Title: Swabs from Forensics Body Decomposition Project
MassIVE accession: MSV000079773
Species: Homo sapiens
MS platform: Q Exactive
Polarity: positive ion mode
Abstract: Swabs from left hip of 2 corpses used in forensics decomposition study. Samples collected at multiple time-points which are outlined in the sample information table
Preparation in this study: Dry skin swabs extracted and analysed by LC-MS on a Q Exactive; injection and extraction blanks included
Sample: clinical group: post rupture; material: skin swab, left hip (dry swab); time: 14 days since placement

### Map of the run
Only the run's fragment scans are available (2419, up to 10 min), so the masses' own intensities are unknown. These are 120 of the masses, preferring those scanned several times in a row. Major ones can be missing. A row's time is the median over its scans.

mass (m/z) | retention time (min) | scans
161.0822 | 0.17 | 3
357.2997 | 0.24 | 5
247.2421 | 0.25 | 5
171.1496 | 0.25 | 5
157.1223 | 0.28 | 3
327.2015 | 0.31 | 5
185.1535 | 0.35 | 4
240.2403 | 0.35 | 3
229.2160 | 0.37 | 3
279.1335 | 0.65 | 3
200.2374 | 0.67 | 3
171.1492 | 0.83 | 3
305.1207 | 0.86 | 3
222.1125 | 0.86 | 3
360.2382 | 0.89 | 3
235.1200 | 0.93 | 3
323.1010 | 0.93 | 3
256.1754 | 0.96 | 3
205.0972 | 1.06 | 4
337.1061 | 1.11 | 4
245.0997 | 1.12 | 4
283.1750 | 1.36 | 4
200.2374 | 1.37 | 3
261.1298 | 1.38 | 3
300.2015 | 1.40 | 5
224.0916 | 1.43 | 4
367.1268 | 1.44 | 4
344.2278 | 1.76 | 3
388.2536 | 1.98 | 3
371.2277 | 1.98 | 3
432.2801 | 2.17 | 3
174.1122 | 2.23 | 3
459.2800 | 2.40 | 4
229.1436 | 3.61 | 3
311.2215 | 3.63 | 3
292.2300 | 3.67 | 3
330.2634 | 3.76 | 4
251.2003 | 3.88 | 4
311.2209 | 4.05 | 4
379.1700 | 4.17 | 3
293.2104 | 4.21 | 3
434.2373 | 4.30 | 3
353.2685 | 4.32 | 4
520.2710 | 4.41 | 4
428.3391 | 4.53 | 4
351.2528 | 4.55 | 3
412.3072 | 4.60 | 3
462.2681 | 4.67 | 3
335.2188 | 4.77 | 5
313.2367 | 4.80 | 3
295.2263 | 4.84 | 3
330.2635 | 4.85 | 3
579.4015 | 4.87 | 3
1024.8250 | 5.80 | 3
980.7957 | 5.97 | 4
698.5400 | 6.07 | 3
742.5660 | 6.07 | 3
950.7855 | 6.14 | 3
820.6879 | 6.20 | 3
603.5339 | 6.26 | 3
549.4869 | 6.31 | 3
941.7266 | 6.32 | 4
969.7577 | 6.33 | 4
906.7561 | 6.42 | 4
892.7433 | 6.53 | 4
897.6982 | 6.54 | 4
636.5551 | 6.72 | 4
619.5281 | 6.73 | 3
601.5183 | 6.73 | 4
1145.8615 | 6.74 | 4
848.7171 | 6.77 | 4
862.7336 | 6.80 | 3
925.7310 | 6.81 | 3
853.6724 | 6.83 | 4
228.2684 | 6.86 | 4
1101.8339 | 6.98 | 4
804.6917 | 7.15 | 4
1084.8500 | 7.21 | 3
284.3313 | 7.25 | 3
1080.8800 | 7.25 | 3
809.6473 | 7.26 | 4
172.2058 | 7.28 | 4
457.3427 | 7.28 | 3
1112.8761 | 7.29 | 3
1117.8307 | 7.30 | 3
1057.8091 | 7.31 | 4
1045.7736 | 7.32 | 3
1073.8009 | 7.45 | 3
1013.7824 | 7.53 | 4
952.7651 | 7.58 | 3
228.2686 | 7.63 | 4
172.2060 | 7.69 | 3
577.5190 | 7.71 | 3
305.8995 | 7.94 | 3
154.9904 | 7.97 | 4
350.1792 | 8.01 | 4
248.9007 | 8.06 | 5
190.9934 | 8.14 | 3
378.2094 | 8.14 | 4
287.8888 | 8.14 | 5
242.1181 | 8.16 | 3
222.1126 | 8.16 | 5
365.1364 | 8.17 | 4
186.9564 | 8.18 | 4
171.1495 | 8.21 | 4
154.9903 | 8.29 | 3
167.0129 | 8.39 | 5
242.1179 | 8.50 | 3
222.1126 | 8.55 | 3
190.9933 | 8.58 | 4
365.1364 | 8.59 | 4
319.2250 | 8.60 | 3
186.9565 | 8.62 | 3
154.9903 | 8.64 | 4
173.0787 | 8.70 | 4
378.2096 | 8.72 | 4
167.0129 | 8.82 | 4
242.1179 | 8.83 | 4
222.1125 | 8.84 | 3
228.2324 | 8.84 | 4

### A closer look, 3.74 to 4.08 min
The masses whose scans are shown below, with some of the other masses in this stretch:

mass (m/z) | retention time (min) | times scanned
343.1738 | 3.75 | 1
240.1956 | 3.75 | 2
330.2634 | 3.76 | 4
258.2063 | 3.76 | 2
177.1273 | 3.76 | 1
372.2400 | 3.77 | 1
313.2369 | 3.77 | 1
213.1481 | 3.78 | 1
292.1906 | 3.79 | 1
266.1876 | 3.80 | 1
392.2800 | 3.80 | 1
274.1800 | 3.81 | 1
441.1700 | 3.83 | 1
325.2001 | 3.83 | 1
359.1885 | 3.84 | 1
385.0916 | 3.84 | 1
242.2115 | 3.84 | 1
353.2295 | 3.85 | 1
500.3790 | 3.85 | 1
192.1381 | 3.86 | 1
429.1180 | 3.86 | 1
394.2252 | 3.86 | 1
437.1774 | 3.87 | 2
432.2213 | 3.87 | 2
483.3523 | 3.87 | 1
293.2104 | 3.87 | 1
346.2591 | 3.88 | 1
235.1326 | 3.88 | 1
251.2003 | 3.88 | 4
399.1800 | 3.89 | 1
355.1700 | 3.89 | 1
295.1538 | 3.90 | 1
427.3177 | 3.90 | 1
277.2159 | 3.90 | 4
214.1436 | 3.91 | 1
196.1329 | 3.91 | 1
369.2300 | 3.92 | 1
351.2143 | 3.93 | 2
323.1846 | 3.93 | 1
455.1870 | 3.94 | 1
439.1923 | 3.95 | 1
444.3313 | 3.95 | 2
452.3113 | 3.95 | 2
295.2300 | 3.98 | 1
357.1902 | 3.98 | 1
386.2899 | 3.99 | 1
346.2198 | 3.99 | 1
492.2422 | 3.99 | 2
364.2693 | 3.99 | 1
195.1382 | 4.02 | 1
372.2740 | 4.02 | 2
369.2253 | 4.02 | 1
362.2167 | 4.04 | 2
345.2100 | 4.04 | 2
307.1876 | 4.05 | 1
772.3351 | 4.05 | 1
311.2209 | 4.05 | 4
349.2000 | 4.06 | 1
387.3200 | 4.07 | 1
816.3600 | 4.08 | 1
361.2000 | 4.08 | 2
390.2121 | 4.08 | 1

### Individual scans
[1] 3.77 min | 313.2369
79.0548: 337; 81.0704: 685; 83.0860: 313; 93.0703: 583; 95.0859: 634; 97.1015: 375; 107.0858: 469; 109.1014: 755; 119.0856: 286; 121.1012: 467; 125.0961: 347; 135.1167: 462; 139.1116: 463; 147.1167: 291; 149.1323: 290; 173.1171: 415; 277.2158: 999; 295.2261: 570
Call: Composition C18H33O4+; not identified further.
Peak formulas, by exact mass:
  m/z 79.0548 C6H7+
  m/z 81.0704 C6H9+
  m/z 83.0860 C6H11+
  m/z 93.0703 C7H9+
  m/z 95.0859 C7H11+
  m/z 97.1015 C7H13+
  m/z 107.0858 C8H11+
  m/z 109.1014 C8H13+
  m/z 119.0856 C9H11+
  m/z 125.0961 C8H13O+
  m/z 135.1167 C10H15+
  m/z 139.1116 C9H15O+
  m/z 147.1167 C11H15+
  m/z 149.1323 C11H17+
  m/z 173.1171 C9H17O3+
  m/z 277.2158 C18H29O2+ (loss of 2 H2O)
  m/z 295.2261 C18H31O3+ (loss of H2O)

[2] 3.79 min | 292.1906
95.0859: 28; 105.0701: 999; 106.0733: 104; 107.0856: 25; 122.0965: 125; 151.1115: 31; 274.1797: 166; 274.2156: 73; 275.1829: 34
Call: C17H26NO3+; most likely C17H25NO3 as [M+H]+. No structure assigned.
Possible structures for C17H25NO3 [M+H]+ (probability):
  9-oxo-9-(2-phenylethylamino)nonanoic acid, O=C(O)CCCCCCCC(=O)NCCc1ccccc1 (in silico): 0.21
  9-hydroxy-8-oxo-N-(2-phenylethyl)nonanamide, O=C(CO)CCCCCCC(=O)NCCc1ccccc1: 0.05
  other: 0.74
Peak formulas, by exact mass:
  m/z 105.0701 C8H9+
  m/z 122.0965 C8H12N+
  m/z 274.1797 C17H24NO2+ (loss of H2O)

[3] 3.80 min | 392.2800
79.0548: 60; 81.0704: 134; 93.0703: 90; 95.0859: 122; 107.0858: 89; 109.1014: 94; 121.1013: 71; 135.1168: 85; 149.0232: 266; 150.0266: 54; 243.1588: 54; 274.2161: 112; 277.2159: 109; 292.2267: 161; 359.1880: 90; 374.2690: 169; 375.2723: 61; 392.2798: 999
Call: Precursor ion composition C23H38NO4+; no structure assigned.
Peak formulas, by exact mass:
  m/z 79.0548 C6H7+
  m/z 81.0704 C6H9+
  m/z 93.0703 C7H9+
  m/z 95.0859 C7H11+
  m/z 107.0858 C8H11+
  m/z 109.1014 C8H13+
  m/z 135.1168 C10H15+
  m/z 149.0232 C8H5O3+
  m/z 243.1588 C13H23O4+
  m/z 274.2161 C18H28NO+
  m/z 277.2159 C18H29O2+
  m/z 292.2267 C18H30NO2+
  m/z 374.2690 C23H36NO3+ (loss of H2O)
  m/z 392.2798 C23H38NO4+ (precursor)

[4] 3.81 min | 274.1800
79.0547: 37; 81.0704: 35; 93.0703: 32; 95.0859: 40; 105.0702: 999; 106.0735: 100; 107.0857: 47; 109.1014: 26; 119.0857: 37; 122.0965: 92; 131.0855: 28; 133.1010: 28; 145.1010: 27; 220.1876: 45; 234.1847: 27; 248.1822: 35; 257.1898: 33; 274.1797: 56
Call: Comes out with scan 2, and the two masses fit one molecule, C17H25NO3, as [M+H]+ there and [M+H-H2O]+ here. So this ion is probably C17H24NO2+.
Peak formulas, by exact mass:
  m/z 95.0859 C7H11+
  m/z 105.0702 C8H9+
  m/z 107.0857 C8H11+
  m/z 122.0965 C8H12N+
  m/z 274.1797 C17H24NO2+ (precursor)

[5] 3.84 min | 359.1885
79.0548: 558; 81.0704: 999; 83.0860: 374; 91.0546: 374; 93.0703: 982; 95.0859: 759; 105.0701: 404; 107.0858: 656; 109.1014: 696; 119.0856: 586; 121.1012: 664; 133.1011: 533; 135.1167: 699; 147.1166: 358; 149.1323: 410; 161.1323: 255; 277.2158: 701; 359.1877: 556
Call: Fragments with one fitting formula: 161.1323 C12H17+, 149.1323 C11H17+, 147.1166 C11H15+, 135.1167 C10H15+, 119.0856 C9H11+, 109.1014 C8H13+, 107.0858 C8H11+, 105.0701 C8H9+, 95.0859 C7H11+, 93.0703 C7H9+, 91.0546 C7H7+, 83.0860 C6H11+, 81.0704 C6H9+, 79.0548 C6H7+. Often a marker: 91.0546 (benzyl or tropylium); isomers are possible. Tentative formulas, best first: C18H31O5S+, score 0.29. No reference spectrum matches.

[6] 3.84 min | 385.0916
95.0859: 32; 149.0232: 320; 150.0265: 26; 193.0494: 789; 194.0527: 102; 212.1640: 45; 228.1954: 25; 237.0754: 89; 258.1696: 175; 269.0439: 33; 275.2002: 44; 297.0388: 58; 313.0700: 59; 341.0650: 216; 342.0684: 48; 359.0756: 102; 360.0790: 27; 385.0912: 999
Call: Composition C20H17O8+; not identified further.
Peak formulas, by exact mass:
  m/z 149.0232 C8H5O3+
  m/z 193.0494 C10H9O4+
  m/z 237.0754 C12H13O5+
  m/z 269.0439 C15H9O5+
  m/z 297.0388 C16H9O6+ (loss of C4H8O2)
  m/z 313.0700 C17H13O6+ (loss of C3H4O2)
  m/z 341.0650 C18H13O7+ (loss of C2H4O)
  m/z 359.0756 C18H15O8+ (loss of C2H2)
  m/z 385.0912 C20H17O8+ (precursor)

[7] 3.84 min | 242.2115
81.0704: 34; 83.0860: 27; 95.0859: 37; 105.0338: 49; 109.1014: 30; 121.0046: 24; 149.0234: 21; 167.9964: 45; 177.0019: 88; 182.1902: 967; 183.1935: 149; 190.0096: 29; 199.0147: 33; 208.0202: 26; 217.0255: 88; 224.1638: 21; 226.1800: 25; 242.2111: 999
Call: C14H28NO2+; most likely C14H27NO2 as [M+H]+. No structure assigned.
Peak formulas, by exact mass:
  m/z 182.1902 C12H24N+ (loss of C2H4O2)
  m/z 242.2111 C14H28NO2+ (precursor)

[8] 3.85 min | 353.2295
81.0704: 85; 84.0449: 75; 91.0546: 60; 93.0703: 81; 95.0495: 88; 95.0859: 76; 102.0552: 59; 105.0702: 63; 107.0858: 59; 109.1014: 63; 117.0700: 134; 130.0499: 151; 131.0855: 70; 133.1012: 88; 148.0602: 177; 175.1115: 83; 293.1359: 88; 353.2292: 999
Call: Tentative composition C18H34NaO5+. This ion alone may not settle the call.
Peak formulas, by exact mass:
  m/z 81.0704 C6H9+
  m/z 91.0546 C7H7+
  m/z 93.0703 C7H9+
  m/z 95.0495 C6H7O+
  m/z 95.0859 C7H11+
  m/z 105.0702 C8H9+
  m/z 107.0858 C8H11+
  m/z 109.1014 C8H13+
  m/z 117.0700 C9H9+
  m/z 131.0855 C10H11+
  m/z 175.1115 C12H15O+
  m/z 353.2292 C18H34NaO5+ (precursor)

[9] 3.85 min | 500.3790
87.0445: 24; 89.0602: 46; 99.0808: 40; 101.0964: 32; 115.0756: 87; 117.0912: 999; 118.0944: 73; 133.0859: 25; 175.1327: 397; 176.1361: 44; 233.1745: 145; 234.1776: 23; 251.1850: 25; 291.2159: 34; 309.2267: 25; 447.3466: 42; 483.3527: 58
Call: [M+NH4]+ of C24H50O9, probably PPG (8), CC(O)COC(C)COC(C)COC(C)COC(C)COC(C)COC(C)COC(C)CO. Class: Organooxygen compounds.
Possible structures for C24H50O9 [M+NH4]+ (probability):
  PPG (8), CC(O)COC(C)COC(C)COC(C)COC(C)COC(C)COC(C)COC(C)CO: 0.76
  OCCCOCCCOCCCOCCCOCCCOCCCOCCCOCCCO: 0.05
  CC(O)COC(C)COC(C)COC(C)COCC(C)OCC(C)OCC(C)OCC(C)O: 0.04
  other: 0.15
Peak formulas, by exact mass:
  m/z 89.0602 C4H9O2+ (*COC(C)CO)
  m/z 99.0808 C6H11O+
  m/z 115.0756 C6H11O2+
  m/z 117.0912 C6H13O2+
  m/z 175.1327 C9H19O3+
  m/z 233.1745 C12H25O4+
  m/z 483.3527 C24H51O9+ (loss of NH3)

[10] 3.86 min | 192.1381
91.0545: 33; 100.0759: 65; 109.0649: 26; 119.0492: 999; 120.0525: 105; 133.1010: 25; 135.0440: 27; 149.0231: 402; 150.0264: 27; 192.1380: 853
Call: Composition C12H18NO+; not identified further.
Peak formulas, by exact mass:
  m/z 100.0759 C5H10NO+ (loss of C7H8)
  m/z 119.0492 C8H7O+ (loss of C4H11N)
  m/z 192.1380 C12H18NO+ (precursor)

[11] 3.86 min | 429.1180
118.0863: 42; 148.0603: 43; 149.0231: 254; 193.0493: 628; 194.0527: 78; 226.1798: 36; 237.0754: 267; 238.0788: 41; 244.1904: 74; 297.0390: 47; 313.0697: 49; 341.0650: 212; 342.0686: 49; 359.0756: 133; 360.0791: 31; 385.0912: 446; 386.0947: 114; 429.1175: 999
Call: C22H21O9+; most likely C22H20O9 as [M+H]+. No structure assigned. Class: Carboxylic acids and derivatives.
Possible structures for C22H20O9 [M+H]+ (probability):
  O=C1OCCOCCOC(=O)c2ccc(cc2)C(=O)OCCOC(=O)c2ccc1cc2: 0.52
  O=C1OCCOCCOC(=O)c2cccc(c2)C(=O)OCCOC(=O)c2cccc1c2: 0.08
  other: 0.40
Peak formulas, by exact mass:
  m/z 149.0231 C8H5O3+
  m/z 193.0493 C10H9O4+
  m/z 237.0754 C12H13O5+
  m/z 297.0390 C16H9O6+
  m/z 313.0697 C17H13O6+
  m/z 341.0650 C18H13O7+ (loss of C4H8O2)
  m/z 359.0756 C18H15O8+ (loss of C4H6O)
  m/z 385.0912 C20H17O8+ (loss of C2H4O)
  m/z 429.1175 C22H21O9+ (precursor)

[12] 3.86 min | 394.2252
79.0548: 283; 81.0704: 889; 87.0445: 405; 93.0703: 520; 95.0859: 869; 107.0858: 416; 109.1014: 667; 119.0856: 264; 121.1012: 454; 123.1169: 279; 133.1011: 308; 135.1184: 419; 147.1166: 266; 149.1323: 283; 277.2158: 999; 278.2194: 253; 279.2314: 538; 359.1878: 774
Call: Composition C18H36NO6S+; not identified further.
Peak formulas, by exact mass:
  m/z 79.0548 C6H7+
  m/z 81.0704 C6H9+
  m/z 87.0445 C4H7O2+
  m/z 93.0703 C7H9+
  m/z 95.0859 C7H11+
  m/z 107.0858 C8H11+
  m/z 109.1014 C8H13+
  m/z 119.0856 C9H11+
  m/z 123.1169 C9H15+
  m/z 147.1166 C11H15+
  m/z 149.1323 C11H17+
  m/z 359.1878 C18H31O5S+ (loss of H2O + NH3)

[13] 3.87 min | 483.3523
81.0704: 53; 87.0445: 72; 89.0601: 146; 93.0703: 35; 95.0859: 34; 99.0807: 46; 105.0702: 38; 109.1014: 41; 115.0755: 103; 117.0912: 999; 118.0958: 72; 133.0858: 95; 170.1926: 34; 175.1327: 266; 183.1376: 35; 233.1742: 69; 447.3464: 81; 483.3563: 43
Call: Elutes with scan 9, and the two masses fit one molecule, C24H50O9, as [M+NH4]+ there and [M+H]+ here. [M+H]+ of C24H50O9; best candidate, uncertain: PPG (8), CC(O)COC(C)COC(C)COC(C)COC(C)COC(C)COC(C)COC(C)CO. Class: Organooxygen compounds.
Possible structures for C24H50O9 [M+H]+ (probability):
  PPG (8), CC(O)COC(C)COC(C)COC(C)COC(C)COC(C)COC(C)COC(C)CO: 0.61
  OCCCOCCCOCCCOCCCOCCCOCCCOCCCOCCCO: 0.03
  CC(O)COC(C)COC(C)COC(C)COCC(C)OCC(C)OCC(C)OCC(C)O: 0.03
  other: 0.33
Peak formulas, by exact mass:
  m/z 81.0704 C6H9+
  m/z 87.0445 C4H7O2+
  m/z 89.0601 C4H9O2+
  m/z 99.0807 C6H11O+
  m/z 109.1014 C8H13+
  m/z 115.0755 C6H11O2+
  m/z 117.0912 C6H13O2+
  m/z 175.1327 C9H19O3+
  m/z 233.1742 C12H25O4+
  m/z 483.3563 C24H51O9+ (precursor)

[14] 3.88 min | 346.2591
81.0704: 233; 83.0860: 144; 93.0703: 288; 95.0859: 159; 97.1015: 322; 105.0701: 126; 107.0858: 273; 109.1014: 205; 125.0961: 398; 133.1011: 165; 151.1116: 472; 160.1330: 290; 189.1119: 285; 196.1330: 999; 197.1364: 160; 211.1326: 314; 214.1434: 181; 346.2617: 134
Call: Tentative composition C18H36NO5+. This ion alone may not settle the call.
Peak formulas, by exact mass:
  m/z 81.0704 C6H9+
  m/z 83.0860 C6H11+
  m/z 93.0703 C7H9+
  m/z 95.0859 C7H11+
  m/z 97.1015 C7H13+
  m/z 105.0701 C8H9+
  m/z 107.0858 C8H11+
  m/z 109.1014 C8H13+
  m/z 125.0961 C8H13O+
  m/z 151.1116 C10H15O+
  m/z 160.1330 C8H18NO2+
  m/z 189.1119 C9H17O4+
  m/z 214.1434 C11H20NO3+
  m/z 346.2617 C18H36NO5+ (precursor)

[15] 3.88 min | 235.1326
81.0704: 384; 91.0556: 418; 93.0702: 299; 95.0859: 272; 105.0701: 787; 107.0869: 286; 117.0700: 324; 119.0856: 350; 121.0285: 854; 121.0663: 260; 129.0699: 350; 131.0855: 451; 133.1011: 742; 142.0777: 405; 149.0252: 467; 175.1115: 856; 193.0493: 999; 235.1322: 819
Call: Composition C14H19O3+; not identified further. May be an in-source fragment.
Peak formulas, by exact mass:
  m/z 81.0704 C6H9+
  m/z 93.0702 C7H9+
  m/z 95.0859 C7H11+
  m/z 105.0701 C8H9+
  m/z 117.0700 C9H9+
  m/z 119.0856 C9H11+
  m/z 121.0285 C7H5O2+
  m/z 129.0699 C10H9+
  m/z 131.0855 C10H11+
  m/z 142.0777 C11H10+•
  m/z 175.1115 C12H15O+ (loss of C2H4O2)
  m/z 235.1322 C14H19O3+ (precursor)

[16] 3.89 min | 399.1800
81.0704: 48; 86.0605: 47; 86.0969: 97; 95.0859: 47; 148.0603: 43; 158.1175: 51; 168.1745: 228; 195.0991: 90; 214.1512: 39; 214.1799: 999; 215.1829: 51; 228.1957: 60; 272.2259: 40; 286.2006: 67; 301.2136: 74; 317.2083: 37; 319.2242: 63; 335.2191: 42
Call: Composition C18H32NaO6S+; not identified further. This ion alone may not settle the call. Some main peaks are unassigned, so the spectrum may be mixed.

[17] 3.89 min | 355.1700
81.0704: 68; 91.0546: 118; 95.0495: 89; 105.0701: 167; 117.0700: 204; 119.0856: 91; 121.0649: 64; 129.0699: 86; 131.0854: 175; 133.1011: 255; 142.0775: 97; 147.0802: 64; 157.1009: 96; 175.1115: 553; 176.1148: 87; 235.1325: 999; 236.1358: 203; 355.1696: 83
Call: Fragments with one fitting formula: 157.1009 C12H13+, 131.0854 C10H11+, 129.0699 C10H9+, 119.0856 C9H11+, 117.0700 C9H9+, 105.0701 C8H9+, 95.0495 C6H7O+, 91.0546 C7H7+, 81.0704 C6H9+. Formula: undetermined. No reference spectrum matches.

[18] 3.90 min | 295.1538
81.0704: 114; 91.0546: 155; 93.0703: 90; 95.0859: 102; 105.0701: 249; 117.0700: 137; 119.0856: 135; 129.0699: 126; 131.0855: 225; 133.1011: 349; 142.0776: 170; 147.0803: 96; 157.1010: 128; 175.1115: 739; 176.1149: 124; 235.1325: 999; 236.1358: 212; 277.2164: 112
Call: C16H23O5+; most likely C16H22O5 as [M+H]+. No structure assigned.
Peak formulas, by exact mass:
  m/z 81.0704 C6H9+
  m/z 91.0546 C7H7+
  m/z 93.0703 C7H9+
  m/z 95.0859 C7H11+
  m/z 105.0701 C8H9+
  m/z 117.0700 C9H9+
  m/z 119.0856 C9H11+
  m/z 129.0699 C10H9+
  m/z 131.0855 C10H11+
  m/z 142.0776 C11H10+•
  m/z 147.0803 C10H11O+
  m/z 157.1010 C12H13+
  m/z 175.1115 C12H15O+
  m/z 235.1325 C14H19O3+ (loss of C2H4O2)

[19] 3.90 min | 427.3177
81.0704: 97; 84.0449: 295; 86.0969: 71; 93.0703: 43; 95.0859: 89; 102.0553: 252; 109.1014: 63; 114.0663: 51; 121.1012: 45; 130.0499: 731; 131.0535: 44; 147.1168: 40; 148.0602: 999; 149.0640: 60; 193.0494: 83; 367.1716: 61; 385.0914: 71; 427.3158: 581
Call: Fragments with one fitting formula: 130.0499 C5H8NO3+, 114.0663 C4H8N3O+, 109.1014 C8H13+, 102.0553 C4H8NO2+, 95.0859 C7H11+, 86.0969 C5H12N+, 84.0449 C4H6NO+, 81.0704 C6H9+. Often a marker: 84.0449 (glutamate or glutamine fragment); isomers are possible. Formula: undetermined. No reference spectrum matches.

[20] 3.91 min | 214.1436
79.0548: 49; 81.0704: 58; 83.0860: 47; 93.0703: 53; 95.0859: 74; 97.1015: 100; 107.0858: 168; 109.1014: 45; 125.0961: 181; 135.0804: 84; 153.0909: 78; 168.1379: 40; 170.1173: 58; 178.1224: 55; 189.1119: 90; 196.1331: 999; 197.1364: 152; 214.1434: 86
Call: Composition C11H20NO3+; not identified further.
Peak formulas, by exact mass:
  m/z 79.0548 C6H7+
  m/z 81.0704 C6H9+
  m/z 83.0860 C6H11+
  m/z 93.0703 C7H9+
  m/z 95.0859 C7H11+
  m/z 97.1015 C7H13+
  m/z 107.0858 C8H11+
  m/z 109.1014 C8H13+
  m/z 125.0961 C8H13O+ (loss of C3H7NO2)
  m/z 135.0804 C9H11O+
  m/z 153.0909 C9H13O2+ (loss of C2H7NO)
  m/z 170.1173 C9H16NO2+ (loss of C2H4O)
  m/z 178.1224 C11H16NO+ (loss of 2 H2O)
  m/z 196.1331 C11H18NO2+ (loss of H2O)
  m/z 214.1434 C11H20NO3+ (precursor)

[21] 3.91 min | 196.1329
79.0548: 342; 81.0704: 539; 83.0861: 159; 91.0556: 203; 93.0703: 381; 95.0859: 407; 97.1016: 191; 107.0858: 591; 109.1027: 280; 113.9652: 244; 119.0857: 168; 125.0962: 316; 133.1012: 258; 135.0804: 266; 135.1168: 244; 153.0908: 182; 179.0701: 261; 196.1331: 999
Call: Composition C11H18NO2+; not identified further.
Peak formulas, by exact mass:
  m/z 79.0548 C6H7+
  m/z 81.0704 C6H9+
  m/z 83.0861 C6H11+
  m/z 93.0703 C7H9+
  m/z 95.0859 C7H11+
  m/z 97.1016 C7H13+ (loss of C4H5NO2)
  m/z 107.0858 C8H11+ (loss of C3H7NO2)
  m/z 119.0857 C9H11+ (loss of C2H7NO2)
  m/z 125.0962 C8H13O+ (loss of C3H5NO)
  m/z 135.0804 C9H11O+ (loss of C2H7NO)
  m/z 135.1168 C10H15+ (loss of CH3NO2)
  m/z 153.0908 C9H13O2+ (loss of C2H5N)
  m/z 196.1331 C11H18NO2+ (precursor)

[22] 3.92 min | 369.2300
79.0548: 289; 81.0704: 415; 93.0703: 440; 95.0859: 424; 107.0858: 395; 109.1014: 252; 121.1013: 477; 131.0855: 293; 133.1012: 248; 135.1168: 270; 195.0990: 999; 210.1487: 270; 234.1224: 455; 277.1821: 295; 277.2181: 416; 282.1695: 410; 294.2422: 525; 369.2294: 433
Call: Fragments with one fitting formula: 135.1168 C10H15+, 131.0855 C10H11+, 109.1014 C8H13+, 107.0858 C8H11+, 95.0859 C7H11+, 93.0703 C7H9+, 81.0704 C6H9+, 79.0548 C6H7+. Formula: undetermined. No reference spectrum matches.

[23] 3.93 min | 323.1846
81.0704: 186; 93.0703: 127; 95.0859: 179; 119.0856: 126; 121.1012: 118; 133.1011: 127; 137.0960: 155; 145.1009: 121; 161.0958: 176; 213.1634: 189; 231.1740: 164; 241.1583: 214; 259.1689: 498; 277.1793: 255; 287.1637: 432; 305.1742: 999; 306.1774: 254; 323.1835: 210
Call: Composition C18H27O5+; not identified further.
Peak formulas, by exact mass:
  m/z 81.0704 C6H9+
  m/z 93.0703 C7H9+
  m/z 95.0859 C7H11+
  m/z 119.0856 C9H11+
  m/z 137.0960 C9H13O+
  m/z 145.1009 C11H13+
  m/z 161.0958 C11H13O+
  m/z 213.1634 C16H21+
  m/z 231.1740 C16H23O+ (loss of C2H4O4)
  m/z 241.1583 C17H21O+
  m/z 259.1689 C17H23O2+ (loss of CH2O2 + H2O)
  m/z 277.1793 C17H25O3+ (loss of CH2O2)
  m/z 287.1637 C18H23O3+ (loss of 2 H2O)
  m/z 305.1742 C18H25O4+ (loss of H2O)
  m/z 323.1835 C18H27O5+ (precursor)

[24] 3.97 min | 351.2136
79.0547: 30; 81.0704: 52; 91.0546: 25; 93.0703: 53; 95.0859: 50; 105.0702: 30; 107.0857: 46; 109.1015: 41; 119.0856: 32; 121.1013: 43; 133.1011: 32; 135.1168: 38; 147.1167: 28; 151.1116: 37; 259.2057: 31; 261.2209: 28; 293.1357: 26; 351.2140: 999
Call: Tentative composition C18H32NaO5+.
Peak formulas, by exact mass:
  m/z 79.0547 C6H7+
  m/z 81.0704 C6H9+
  m/z 91.0546 C7H7+
  m/z 93.0703 C7H9+
  m/z 95.0859 C7H11+
  m/z 105.0702 C8H9+
  m/z 107.0857 C8H11+
  m/z 109.1015 C8H13+
  m/z 119.0856 C9H11+
  m/z 135.1168 C10H15+
  m/z 147.1167 C11H15+
  m/z 151.1116 C10H15O+
  m/z 259.2057 C18H27O+
  m/z 293.1357 C14H22NaO5+ (loss of C4H10)
  m/z 351.2140 C18H32NaO5+ (precursor)

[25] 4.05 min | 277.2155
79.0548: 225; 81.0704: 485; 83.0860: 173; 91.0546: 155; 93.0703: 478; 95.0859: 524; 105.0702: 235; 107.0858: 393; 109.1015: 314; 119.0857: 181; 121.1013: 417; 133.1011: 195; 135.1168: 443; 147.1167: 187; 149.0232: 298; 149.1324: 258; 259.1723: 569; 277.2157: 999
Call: Composition C18H29O2+; not identified further.
Peak formulas, by exact mass:
  m/z 79.0548 C6H7+
  m/z 81.0704 C6H9+
  m/z 83.0860 C6H11+
  m/z 91.0546 C7H7+
  m/z 93.0703 C7H9+
  m/z 95.0859 C7H11+
  m/z 105.0702 C8H9+
  m/z 107.0858 C8H11+
  m/z 109.1015 C8H13+
  m/z 119.0857 C9H11+
  m/z 135.1168 C10H15+
  m/z 147.1167 C11H15+
  m/z 149.1324 C11H17+
  m/z 277.2157 C18H29O2+ (precursor)

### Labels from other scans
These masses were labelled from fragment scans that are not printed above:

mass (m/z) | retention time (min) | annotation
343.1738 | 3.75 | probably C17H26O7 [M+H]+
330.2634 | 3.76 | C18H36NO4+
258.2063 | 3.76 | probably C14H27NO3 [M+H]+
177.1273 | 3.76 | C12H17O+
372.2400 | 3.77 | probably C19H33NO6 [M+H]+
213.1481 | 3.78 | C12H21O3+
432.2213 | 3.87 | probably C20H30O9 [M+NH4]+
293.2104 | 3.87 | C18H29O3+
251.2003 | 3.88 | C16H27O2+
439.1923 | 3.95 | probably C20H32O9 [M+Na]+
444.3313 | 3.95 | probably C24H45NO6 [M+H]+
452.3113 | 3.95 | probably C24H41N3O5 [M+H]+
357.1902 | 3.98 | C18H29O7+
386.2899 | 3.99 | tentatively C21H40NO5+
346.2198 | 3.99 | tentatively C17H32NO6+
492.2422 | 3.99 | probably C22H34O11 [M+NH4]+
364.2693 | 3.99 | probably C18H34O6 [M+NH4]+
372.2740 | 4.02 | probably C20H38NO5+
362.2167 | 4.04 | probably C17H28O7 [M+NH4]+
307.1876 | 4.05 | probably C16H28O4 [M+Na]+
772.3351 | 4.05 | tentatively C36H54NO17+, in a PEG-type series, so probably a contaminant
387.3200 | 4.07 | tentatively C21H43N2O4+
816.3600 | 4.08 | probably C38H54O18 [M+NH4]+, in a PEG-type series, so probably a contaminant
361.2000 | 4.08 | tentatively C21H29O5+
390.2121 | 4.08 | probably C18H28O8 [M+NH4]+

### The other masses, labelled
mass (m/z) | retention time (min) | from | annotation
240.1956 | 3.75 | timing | probably [M+H-H2O]+ of the molecule that gives 258.2063 (C14H27NO3)
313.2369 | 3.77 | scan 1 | C18H33O4+
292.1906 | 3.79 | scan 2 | probably C17H25NO3 [M+H]+
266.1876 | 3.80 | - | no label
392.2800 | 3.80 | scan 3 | C23H38NO4+
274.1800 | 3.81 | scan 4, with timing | probably [M+H-H2O]+ of the molecule that gives 292.1906 (C17H25NO3)
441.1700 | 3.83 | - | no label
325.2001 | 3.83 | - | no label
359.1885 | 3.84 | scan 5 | no label
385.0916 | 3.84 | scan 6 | C20H17O8+
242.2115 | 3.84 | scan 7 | probably C14H27NO2 [M+H]+
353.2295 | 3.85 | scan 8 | tentatively C18H34NaO5+
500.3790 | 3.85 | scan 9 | likely PPG (8), C24H50O9 [M+NH4]+, usually a lab contaminant
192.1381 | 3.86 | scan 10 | C12H18NO+
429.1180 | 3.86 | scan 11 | probably C22H20O9 [M+H]+
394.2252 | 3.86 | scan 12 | C18H36NO6S+
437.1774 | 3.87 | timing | probably [M+Na]+ of the molecule that gives 432.2213 (C20H30O9)
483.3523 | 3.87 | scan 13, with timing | probably [M+H]+ of the molecule that gives 500.3790 (likely PPG (8)), usually a lab contaminant
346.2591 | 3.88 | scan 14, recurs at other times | tentatively C18H36NO5+ (perhaps background, or a peak's tail)
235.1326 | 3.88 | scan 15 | C14H19O3+
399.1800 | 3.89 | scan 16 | probably C18H32NaO6S+ (the spectrum may be mixed)
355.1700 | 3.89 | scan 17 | no label
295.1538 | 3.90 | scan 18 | probably C16H22O5 [M+H]+
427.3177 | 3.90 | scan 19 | no label
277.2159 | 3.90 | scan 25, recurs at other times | C18H29O2+ (perhaps background, or a peak's tail)
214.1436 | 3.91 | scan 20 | C11H20NO3+
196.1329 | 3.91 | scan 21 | C11H18NO2+
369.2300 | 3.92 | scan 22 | no label
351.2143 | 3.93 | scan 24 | tentatively C18H32NaO5+
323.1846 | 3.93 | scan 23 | C18H27O5+
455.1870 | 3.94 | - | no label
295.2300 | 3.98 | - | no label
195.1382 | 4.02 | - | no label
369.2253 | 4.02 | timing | probably [M+Na]+ of the molecule that gives 364.2693 (C18H34O6)
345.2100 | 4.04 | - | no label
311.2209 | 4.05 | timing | probably [M+H-2H2O]+ of the molecule that gives 364.2693 (C18H34O6)
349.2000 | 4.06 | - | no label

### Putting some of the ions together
- At 3.76 min, 2 masses probably come from one molecule, C14H27NO3: 258.2063 [M+H]+ and 240.1956 [M+H-H2O]+.
- At 3.79 min, 2 masses probably come from one molecule, C17H25NO3: 292.1906 [M+H]+ and 274.1800 [M+H-H2O]+.
- At 3.85 min, 2 masses probably come from one molecule, likely PPG (8) (C24H50O9), usually a lab contaminant: 500.3790 [M+NH4]+ and 483.3523 [M+H]+.
- At 3.87 min, 2 masses probably come from one molecule, C20H30O9: 432.2213 [M+NH4]+ and 437.1774 [M+Na]+.
- At 3.99 min, 3 masses probably come from one molecule, C18H34O6: 364.2693 [M+NH4]+, 369.2253 [M+Na]+ and 311.2209 [M+H-2H2O]+.